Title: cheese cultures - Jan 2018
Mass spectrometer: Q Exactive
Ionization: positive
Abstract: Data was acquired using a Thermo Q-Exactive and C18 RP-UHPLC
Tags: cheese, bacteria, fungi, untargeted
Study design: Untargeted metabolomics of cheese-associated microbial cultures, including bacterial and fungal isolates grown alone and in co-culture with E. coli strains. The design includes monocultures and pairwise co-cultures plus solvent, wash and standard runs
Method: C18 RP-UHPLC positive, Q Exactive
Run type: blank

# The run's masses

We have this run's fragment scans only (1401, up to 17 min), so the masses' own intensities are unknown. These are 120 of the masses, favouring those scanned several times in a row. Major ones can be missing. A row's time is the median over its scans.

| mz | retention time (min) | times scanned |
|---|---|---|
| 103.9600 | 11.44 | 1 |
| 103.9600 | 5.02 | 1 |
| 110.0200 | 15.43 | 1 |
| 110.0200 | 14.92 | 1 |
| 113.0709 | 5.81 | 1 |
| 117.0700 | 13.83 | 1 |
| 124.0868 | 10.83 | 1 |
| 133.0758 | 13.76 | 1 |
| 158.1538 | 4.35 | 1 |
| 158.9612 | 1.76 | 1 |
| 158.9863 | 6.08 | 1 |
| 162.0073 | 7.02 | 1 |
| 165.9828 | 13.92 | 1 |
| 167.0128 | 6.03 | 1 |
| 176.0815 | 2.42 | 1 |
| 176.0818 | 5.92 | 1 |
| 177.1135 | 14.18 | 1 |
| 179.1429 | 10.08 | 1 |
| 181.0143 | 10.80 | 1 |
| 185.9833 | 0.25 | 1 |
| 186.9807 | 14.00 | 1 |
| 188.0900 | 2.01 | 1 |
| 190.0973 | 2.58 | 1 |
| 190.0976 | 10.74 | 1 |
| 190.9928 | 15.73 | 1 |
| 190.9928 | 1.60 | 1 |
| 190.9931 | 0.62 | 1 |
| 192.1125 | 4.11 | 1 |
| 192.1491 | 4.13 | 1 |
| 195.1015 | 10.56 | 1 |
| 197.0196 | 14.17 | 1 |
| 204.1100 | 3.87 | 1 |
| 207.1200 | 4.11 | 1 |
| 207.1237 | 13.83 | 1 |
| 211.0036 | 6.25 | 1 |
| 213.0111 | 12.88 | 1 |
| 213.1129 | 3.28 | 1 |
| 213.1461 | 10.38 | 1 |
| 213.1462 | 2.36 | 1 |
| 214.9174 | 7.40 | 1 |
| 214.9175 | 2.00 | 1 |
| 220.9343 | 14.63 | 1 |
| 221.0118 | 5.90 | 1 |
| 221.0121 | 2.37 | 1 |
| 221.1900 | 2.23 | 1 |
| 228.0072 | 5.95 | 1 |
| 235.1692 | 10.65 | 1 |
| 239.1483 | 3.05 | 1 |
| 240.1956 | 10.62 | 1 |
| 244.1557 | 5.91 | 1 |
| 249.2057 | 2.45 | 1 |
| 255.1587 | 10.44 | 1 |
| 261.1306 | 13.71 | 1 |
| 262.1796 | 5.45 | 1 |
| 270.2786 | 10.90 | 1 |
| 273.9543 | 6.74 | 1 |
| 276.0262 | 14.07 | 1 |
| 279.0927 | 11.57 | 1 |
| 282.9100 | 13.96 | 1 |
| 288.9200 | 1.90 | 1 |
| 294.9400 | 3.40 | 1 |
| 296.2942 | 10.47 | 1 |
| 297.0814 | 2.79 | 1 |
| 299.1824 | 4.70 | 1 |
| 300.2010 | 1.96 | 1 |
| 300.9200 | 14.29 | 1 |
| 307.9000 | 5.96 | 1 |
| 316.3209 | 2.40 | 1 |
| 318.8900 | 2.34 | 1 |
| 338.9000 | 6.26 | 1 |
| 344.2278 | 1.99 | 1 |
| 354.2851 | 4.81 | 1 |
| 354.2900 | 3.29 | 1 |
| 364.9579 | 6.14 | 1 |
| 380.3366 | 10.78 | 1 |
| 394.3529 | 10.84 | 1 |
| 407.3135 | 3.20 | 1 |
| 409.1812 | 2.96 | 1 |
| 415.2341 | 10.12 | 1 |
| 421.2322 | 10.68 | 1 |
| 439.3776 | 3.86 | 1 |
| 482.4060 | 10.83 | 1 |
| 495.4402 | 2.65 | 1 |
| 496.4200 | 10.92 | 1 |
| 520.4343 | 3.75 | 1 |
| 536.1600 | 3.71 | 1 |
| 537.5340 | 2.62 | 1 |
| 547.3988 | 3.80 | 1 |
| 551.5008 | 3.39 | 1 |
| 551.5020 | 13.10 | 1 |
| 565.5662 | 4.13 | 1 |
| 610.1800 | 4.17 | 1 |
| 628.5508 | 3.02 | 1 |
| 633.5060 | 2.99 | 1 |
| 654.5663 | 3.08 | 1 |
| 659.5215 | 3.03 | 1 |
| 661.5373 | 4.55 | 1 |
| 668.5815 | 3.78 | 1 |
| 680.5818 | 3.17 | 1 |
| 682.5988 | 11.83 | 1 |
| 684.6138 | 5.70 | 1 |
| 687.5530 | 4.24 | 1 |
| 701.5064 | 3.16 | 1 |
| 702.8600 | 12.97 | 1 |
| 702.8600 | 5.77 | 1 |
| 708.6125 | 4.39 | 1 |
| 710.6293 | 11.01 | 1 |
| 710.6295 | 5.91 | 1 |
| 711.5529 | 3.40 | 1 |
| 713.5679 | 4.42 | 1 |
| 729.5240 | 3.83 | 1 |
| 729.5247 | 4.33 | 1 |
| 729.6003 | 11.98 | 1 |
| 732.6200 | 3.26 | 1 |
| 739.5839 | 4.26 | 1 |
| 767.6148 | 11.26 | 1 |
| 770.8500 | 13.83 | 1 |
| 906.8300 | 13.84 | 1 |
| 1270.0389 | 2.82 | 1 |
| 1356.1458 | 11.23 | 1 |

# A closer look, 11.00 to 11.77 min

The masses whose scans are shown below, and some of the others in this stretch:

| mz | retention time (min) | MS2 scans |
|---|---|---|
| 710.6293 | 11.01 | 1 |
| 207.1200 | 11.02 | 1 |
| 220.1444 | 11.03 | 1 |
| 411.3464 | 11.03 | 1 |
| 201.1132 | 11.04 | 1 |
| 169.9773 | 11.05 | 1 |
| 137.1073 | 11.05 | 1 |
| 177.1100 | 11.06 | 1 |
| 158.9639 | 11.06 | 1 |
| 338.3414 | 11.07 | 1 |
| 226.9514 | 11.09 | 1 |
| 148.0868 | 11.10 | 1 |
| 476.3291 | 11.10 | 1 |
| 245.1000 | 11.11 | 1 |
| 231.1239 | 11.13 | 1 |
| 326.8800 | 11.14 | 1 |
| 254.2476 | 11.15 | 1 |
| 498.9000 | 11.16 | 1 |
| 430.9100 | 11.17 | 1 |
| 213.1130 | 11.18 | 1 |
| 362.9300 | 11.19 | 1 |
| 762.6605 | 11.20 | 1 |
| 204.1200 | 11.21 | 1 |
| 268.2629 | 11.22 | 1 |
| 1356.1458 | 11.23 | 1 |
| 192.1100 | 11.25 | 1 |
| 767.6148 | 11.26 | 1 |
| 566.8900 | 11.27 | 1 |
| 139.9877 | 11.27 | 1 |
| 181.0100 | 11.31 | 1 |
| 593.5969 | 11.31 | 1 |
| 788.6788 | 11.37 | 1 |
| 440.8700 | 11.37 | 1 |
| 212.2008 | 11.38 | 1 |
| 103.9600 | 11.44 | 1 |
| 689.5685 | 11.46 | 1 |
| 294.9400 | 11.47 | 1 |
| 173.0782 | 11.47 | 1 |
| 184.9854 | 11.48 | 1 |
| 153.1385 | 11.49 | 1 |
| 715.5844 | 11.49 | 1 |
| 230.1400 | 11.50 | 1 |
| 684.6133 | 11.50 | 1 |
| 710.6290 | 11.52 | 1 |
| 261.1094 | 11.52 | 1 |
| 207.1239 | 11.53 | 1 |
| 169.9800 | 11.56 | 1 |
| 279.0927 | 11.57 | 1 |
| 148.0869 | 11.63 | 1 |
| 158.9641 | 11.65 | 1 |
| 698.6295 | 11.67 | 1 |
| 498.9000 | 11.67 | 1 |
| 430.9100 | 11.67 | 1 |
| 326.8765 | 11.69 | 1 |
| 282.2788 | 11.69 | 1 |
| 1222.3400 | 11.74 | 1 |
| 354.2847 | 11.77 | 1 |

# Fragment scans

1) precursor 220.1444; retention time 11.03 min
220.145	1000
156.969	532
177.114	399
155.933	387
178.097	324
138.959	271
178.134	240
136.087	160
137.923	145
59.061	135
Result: Tentative composition C12H18N3O+. This spectrum alone may not be enough to confirm it.
Fragment ions: 59.061 = C2H7N2+; 136.087 = C7H10N3+ (loss of C5H8O); 178.097 = C9H12N3O+ (loss of C3H6); 178.134 = C10H16N3+ (loss of C2H2O); 220.145 = C12H18N3O+ (precursor)

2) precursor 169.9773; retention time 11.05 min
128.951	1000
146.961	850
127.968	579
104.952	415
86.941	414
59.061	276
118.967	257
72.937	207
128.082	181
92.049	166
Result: Likely inorganic or metal-containing ion.

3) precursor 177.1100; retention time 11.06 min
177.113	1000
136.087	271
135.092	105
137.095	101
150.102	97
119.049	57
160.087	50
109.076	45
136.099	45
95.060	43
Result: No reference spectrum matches. No formula scored well. By mass alone: 109.076 C6H9N2+, 95.060 C5H7N2+.

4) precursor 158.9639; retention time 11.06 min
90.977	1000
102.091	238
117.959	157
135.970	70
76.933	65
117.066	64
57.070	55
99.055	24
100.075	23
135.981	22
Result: Likely salt cluster ion.

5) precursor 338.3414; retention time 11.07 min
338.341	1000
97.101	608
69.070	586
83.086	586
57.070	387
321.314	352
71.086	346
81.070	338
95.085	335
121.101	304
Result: C22H44NO+; most likely C22H43NO as [M+H]+. No structure assigned. Class: Fatty Acyls.
Fragment ions: 57.070 = C4H9+; 69.070 = C5H9+; 71.086 = C5H11+; 81.070 = C6H9+; 83.086 = C6H11+; 95.085 = C7H11+; 97.101 = C7H13+; 121.101 = C9H13+; 321.314 = C22H41O+ (loss of NH3); 338.341 = C22H44NO+ (precursor)

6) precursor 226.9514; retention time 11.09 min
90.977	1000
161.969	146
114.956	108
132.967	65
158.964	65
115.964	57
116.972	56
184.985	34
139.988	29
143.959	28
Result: Likely salt cluster ion.

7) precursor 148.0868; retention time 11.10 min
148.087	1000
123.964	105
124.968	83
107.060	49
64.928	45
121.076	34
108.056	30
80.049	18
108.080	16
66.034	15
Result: Ion formula C8H10N3+; adduct and structure open.

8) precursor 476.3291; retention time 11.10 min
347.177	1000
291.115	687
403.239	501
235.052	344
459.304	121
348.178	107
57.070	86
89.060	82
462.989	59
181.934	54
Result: Tentative composition C28H47NO3P+. Class: Benzene and substituted derivatives.
Structure candidates for C28H43O3P [M+NH4]+, most likely first: bis(2,4-ditert-butylphenyl) hydrogen phosphite, CC(C)(C)c1ccc(OP(O)Oc2ccc(C(C)(C)C)cc2C(C)(C)C)c(C(C)(C)C)c1 0.40; none of these 0.60
Fragment ions: 57.070 = C4H9+; 291.115 = C16H20O3P+; 347.177 = C20H28O3P+; 403.239 = C24H36O3P+ (loss of C4H11N); 459.304 = C28H44O3P+ (loss of NH3)

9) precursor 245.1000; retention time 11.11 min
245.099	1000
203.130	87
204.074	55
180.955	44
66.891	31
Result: Tentative composition C10H14N4NaO2+. Another ion of the same compound would help confirm this.

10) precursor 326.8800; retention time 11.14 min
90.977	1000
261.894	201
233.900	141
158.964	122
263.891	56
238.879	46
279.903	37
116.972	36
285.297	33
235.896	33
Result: Likely inorganic or metal-containing ion.

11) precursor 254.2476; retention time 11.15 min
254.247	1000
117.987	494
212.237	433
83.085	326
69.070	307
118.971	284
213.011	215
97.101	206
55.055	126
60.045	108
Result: Ion formula C16H32NO+; adduct and structure open.
Structure candidates, most likely first: N-(3-hydroxytetradecan-2-yl)acetamide, CCCCCCCCCCCC(O)C(C)NC(C)=O as [M+H-H2O]+ 0.24; N-[(Z)-tetradec-9-enyl]acetamide, CCCCC=CCCCCCCCCNC(C)=O as [M+H]+ 0.15; none of these 0.61
Fragment ions: 55.055 = C4H7+; 60.045 = C2H6NO+; 69.070 = C5H9+; 83.085 = C6H11+; 97.101 = C7H13+; 212.237 = C14H30N+ (loss of C2H2O); 254.247 = C16H32NO+ (precursor)

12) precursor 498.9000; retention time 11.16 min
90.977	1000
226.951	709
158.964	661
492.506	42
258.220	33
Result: Likely salt cluster ion.

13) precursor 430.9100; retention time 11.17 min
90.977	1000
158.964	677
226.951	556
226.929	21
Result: Likely salt cluster ion.

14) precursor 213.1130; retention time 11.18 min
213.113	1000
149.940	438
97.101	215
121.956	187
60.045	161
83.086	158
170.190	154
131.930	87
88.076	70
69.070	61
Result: Ion formula C12H13N4+; adduct and structure open. Another ion of the same compound would help confirm this.

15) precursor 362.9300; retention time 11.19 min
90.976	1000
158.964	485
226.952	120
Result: Likely salt cluster ion.

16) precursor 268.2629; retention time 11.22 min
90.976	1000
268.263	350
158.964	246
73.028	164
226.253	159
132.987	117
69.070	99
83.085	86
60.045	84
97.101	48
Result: Tentative composition C17H34NO+. This spectrum alone may not be enough to confirm it. Much of the strong signal is not assigned to this ion.

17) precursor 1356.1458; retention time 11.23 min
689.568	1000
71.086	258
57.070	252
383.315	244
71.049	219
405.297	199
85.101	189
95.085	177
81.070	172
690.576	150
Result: Ion formula C82H156NaO12+; adduct and structure open. Class: Glycerolipids. Another ion of the same compound would help confirm this.
Fragment ions: 57.070 = C4H9+; 71.049 = C4H7O+; 71.086 = C5H11+; 81.070 = C6H9+; 85.101 = C6H13+; 95.085 = C7H11+

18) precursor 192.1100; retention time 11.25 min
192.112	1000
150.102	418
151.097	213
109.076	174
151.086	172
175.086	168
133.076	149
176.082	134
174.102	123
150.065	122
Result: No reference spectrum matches. Ranked ion formulas (unconfirmed): C8H15N3NaO+ 0.11. By mass alone: 109.076 C6H9N2+.

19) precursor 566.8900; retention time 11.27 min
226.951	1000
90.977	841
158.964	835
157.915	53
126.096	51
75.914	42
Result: Likely salt cluster ion.

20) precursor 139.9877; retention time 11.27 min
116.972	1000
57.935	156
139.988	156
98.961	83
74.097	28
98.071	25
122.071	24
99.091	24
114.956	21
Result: Reads as nickel adduct ion (NiC4H6N2+).

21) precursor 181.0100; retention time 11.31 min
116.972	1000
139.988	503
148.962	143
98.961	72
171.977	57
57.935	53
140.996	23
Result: Likely inorganic or metal-containing ion.

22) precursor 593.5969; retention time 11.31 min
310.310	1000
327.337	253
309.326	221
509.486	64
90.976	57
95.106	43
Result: [M+H]+ of C38H76N2O2; probably CCCCCCCCCCCCCCCCCC(=O)NCCNC(=O)CCCCCCCCCCCCCCCCC or a near isomer. Class: Fatty Acyls.
Fragment ions: 309.326 = C20H41N2+; 310.310 = C20H40NO+; 327.337 = C20H43N2O+

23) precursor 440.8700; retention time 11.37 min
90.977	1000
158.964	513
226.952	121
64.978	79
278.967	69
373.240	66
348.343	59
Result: Likely inorganic or metal-containing ion.

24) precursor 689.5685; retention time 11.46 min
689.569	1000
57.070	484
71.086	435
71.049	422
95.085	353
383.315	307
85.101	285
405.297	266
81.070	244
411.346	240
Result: Tentative composition C41H78NaO6+.
Fragment ions: 57.070 = C4H9+; 71.049 = C4H7O+; 71.086 = C5H11+; 81.070 = C6H9+; 85.101 = C6H13+; 95.085 = C7H11+; 405.297 = C23H42NaO4+; 689.569 = C41H78NaO6+ (precursor)

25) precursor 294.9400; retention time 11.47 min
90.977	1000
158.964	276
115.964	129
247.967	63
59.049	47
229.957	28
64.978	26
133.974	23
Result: Likely salt cluster ion.

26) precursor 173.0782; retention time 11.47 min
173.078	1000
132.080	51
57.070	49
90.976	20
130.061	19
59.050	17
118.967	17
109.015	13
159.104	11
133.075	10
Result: Tentative composition C6H14NaO4+.

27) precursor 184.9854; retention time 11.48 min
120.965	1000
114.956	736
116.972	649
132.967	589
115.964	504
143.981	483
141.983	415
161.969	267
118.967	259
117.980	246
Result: Likely inorganic or metal-containing ion.

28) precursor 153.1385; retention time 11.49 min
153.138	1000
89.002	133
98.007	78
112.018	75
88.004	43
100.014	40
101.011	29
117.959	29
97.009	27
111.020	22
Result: Ion formula C9H17N2+; adduct and structure open. Another ion of the same compound would help confirm this.

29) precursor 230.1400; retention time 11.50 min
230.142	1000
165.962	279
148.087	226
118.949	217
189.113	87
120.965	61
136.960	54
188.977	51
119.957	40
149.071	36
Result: Tentative composition C12H16N5+. Another ion of the same compound would help confirm this.

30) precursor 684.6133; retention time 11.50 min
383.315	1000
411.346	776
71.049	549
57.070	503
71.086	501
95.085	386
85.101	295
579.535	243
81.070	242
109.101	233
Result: Level 3: TG 38:0 | C41H78O6 | [M+NH4]+. Only the total of carbons and double bonds is known.
Fragment ions: 57.070 = C4H9+; 71.049 = C4H7O+; 71.086 = C5H11+; 81.070 = C6H9+; 85.101 = C6H13+; 95.085 = C7H11+; 109.101 = C8H13+; 383.315 = C23H43O4+; 411.346 = C25H47O4+; 579.535 = C37H71O4+

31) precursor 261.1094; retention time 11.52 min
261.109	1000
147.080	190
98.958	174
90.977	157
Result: Tentative composition C13H18NaO4+.

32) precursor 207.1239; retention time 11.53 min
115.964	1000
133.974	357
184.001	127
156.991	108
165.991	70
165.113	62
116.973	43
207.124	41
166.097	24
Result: Tentative composition C10H15N4O+. Another ion of the same compound would help confirm this. Much of the strong signal is not assigned to this ion.

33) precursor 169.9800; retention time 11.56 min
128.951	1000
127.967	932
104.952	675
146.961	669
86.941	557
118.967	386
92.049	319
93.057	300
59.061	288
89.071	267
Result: Likely inorganic or metal-containing ion.

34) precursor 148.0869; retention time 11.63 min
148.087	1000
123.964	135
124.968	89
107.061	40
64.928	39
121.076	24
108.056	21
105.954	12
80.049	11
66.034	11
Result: C8H10N3+; most likely C8H9N3 as [M+H]+. No structure assigned.

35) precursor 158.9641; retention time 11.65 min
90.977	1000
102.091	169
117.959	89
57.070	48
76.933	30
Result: Likely salt cluster ion.

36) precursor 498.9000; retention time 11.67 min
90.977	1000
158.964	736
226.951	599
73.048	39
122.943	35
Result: Likely salt cluster ion.

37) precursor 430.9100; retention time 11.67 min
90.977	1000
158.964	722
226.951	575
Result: Likely salt cluster ion.

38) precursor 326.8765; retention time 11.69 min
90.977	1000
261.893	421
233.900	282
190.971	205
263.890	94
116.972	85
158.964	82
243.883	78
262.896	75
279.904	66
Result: Likely inorganic or metal-containing ion.

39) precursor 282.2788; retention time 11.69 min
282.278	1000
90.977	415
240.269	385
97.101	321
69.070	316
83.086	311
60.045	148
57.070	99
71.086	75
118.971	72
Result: Ion formula C18H36NO+; adduct and structure open.
Structure candidates, most likely first: CCCCCCC=CCCCCCCCCNC(C)=O as [M+H]+ (in silico) 0.13; N-[(2S,3R)-3-hydroxyhexadecan-2-yl]acetamide, CCCCCCCCCCCCCC(O)C(C)NC(C)=O as [M+H-H2O]+ 0.08; none of these 0.79
Fragment ions: 57.070 = C4H9+; 60.045 = C2H6NO+; 69.070 = C5H9+; 71.086 = C5H11+; 83.086 = C6H11+; 97.101 = C7H13+; 240.269 = C16H34N+ (loss of C2H2O); 282.278 = C18H36NO+ (precursor)

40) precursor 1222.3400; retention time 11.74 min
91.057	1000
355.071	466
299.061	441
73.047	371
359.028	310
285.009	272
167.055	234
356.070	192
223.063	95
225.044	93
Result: Likely siloxane background ion.

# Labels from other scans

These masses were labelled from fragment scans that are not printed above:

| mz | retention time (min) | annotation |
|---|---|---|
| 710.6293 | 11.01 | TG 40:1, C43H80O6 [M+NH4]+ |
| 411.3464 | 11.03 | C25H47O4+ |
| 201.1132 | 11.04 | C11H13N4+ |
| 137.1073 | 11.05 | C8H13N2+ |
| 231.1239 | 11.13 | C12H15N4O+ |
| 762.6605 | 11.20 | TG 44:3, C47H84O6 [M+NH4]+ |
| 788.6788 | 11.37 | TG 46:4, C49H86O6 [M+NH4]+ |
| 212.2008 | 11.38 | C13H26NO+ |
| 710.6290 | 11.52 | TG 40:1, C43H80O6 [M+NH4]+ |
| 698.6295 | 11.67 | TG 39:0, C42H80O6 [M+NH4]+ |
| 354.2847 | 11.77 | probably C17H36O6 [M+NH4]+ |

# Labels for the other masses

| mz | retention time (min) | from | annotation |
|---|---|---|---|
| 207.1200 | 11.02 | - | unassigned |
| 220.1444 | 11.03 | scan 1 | tentatively C12H18N3O+ |
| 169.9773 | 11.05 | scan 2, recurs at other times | probably an inorganic or metal-containing ion (perhaps background, or a peak's tail) |
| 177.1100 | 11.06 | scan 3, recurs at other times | unassigned (perhaps background, or a peak's tail) |
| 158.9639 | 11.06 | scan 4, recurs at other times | probably a salt cluster ion (perhaps background, or a peak's tail) |
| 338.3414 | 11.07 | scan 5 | probably C22H43NO [M+H]+ |
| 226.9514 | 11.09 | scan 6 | probably a salt cluster ion |
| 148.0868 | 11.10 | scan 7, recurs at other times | probably C8H10N3+ (perhaps background, or a peak's tail) |
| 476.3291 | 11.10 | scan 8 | tentatively C28H47NO3P+ |
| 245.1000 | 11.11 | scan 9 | tentatively C10H14N4NaO2+ |
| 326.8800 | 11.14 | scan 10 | probably an inorganic or metal-containing ion |
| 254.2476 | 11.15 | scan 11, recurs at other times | C16H32NO+ (perhaps background, or a peak's tail) |
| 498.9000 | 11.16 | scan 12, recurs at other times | probably a salt cluster ion (perhaps background, or a peak's tail) |
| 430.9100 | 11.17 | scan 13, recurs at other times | probably a salt cluster ion (perhaps background, or a peak's tail) |
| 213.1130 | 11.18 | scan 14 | probably C12H13N4+ |
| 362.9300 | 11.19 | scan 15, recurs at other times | probably a salt cluster ion (perhaps background, or a peak's tail) |
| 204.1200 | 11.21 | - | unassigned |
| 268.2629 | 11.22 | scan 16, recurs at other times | tentatively C17H34NO+ (the spectrum may be mixed) (perhaps background, or a peak's tail) |
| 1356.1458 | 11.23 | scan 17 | probably C82H156NaO12+ |
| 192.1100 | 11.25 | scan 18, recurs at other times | unassigned (perhaps background, or a peak's tail) |
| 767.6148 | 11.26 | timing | probably [M+Na]+ of the molecule that gives 762.6605 (TG 44:3) |
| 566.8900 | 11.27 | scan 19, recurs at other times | probably a salt cluster ion (perhaps background, or a peak's tail) |
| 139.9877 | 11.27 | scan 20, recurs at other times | probably a nickel adduct ion (perhaps background, or a peak's tail) |
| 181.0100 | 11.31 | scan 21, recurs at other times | probably an inorganic or metal-containing ion (perhaps background, or a peak's tail) |
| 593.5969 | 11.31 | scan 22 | likely CCCCCCCCCCCCCCCCCC(=O)NCCNC(=O)CCCCCCCCCCCCCCCCC or an isomer, C38H76N2O2 [M+H]+, usually a lab contaminant |
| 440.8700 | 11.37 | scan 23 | probably an inorganic or metal-containing ion |
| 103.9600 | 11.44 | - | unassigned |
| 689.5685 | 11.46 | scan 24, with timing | probably [M+Na]+ of the molecule that gives 684.6133 (TG 38:0) |
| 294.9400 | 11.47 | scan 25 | probably a salt cluster ion |
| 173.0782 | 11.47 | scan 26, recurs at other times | tentatively C6H14NaO4+ (perhaps background, or a peak's tail) |
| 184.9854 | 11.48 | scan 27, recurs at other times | probably an inorganic or metal-containing ion (perhaps background, or a peak's tail) |
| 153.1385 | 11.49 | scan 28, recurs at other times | probably C9H17N2+ (perhaps background, or a peak's tail) |
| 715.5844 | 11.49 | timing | probably [M+Na]+ of the molecule that gives 710.6290 (TG 40:1) |
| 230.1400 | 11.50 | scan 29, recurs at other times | tentatively C12H16N5+ (perhaps background, or a peak's tail) |
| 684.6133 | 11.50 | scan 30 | TG 38:0, C41H78O6 [M+NH4]+ |
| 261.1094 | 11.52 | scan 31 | tentatively C13H18NaO4+ |
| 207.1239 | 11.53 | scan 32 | tentatively C10H15N4O+ (the spectrum may be mixed) |
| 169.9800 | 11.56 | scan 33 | probably an inorganic or metal-containing ion |
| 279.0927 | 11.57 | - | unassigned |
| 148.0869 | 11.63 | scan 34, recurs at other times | probably C8H9N3 [M+H]+ (perhaps background, or a peak's tail) |
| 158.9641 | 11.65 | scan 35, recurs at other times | probably a salt cluster ion (perhaps background, or a peak's tail) |
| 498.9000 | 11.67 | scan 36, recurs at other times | probably a salt cluster ion (perhaps background, or a peak's tail) |
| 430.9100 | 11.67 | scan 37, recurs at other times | probably a salt cluster ion (perhaps background, or a peak's tail) |
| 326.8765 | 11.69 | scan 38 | probably an inorganic or metal-containing ion |
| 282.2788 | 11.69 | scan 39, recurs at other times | C18H36NO+ (perhaps background, or a peak's tail) |
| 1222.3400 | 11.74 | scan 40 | probably a siloxane background ion |

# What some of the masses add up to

- At 11.20 min, 2 masses probably come from one molecule, TG 44:3 (C47H84O6): 762.6605 [M+NH4]+ and 767.6148 [M+Na]+.
- At 11.50 min, 2 masses probably come from one molecule, TG 38:0 (C41H78O6): 684.6133 [M+NH4]+ and 689.5685 [M+Na]+.
- At 11.52 min, 2 masses probably come from one molecule, TG 40:1 (C43H80O6): 710.6290 [M+NH4]+ and 715.5844 [M+Na]+.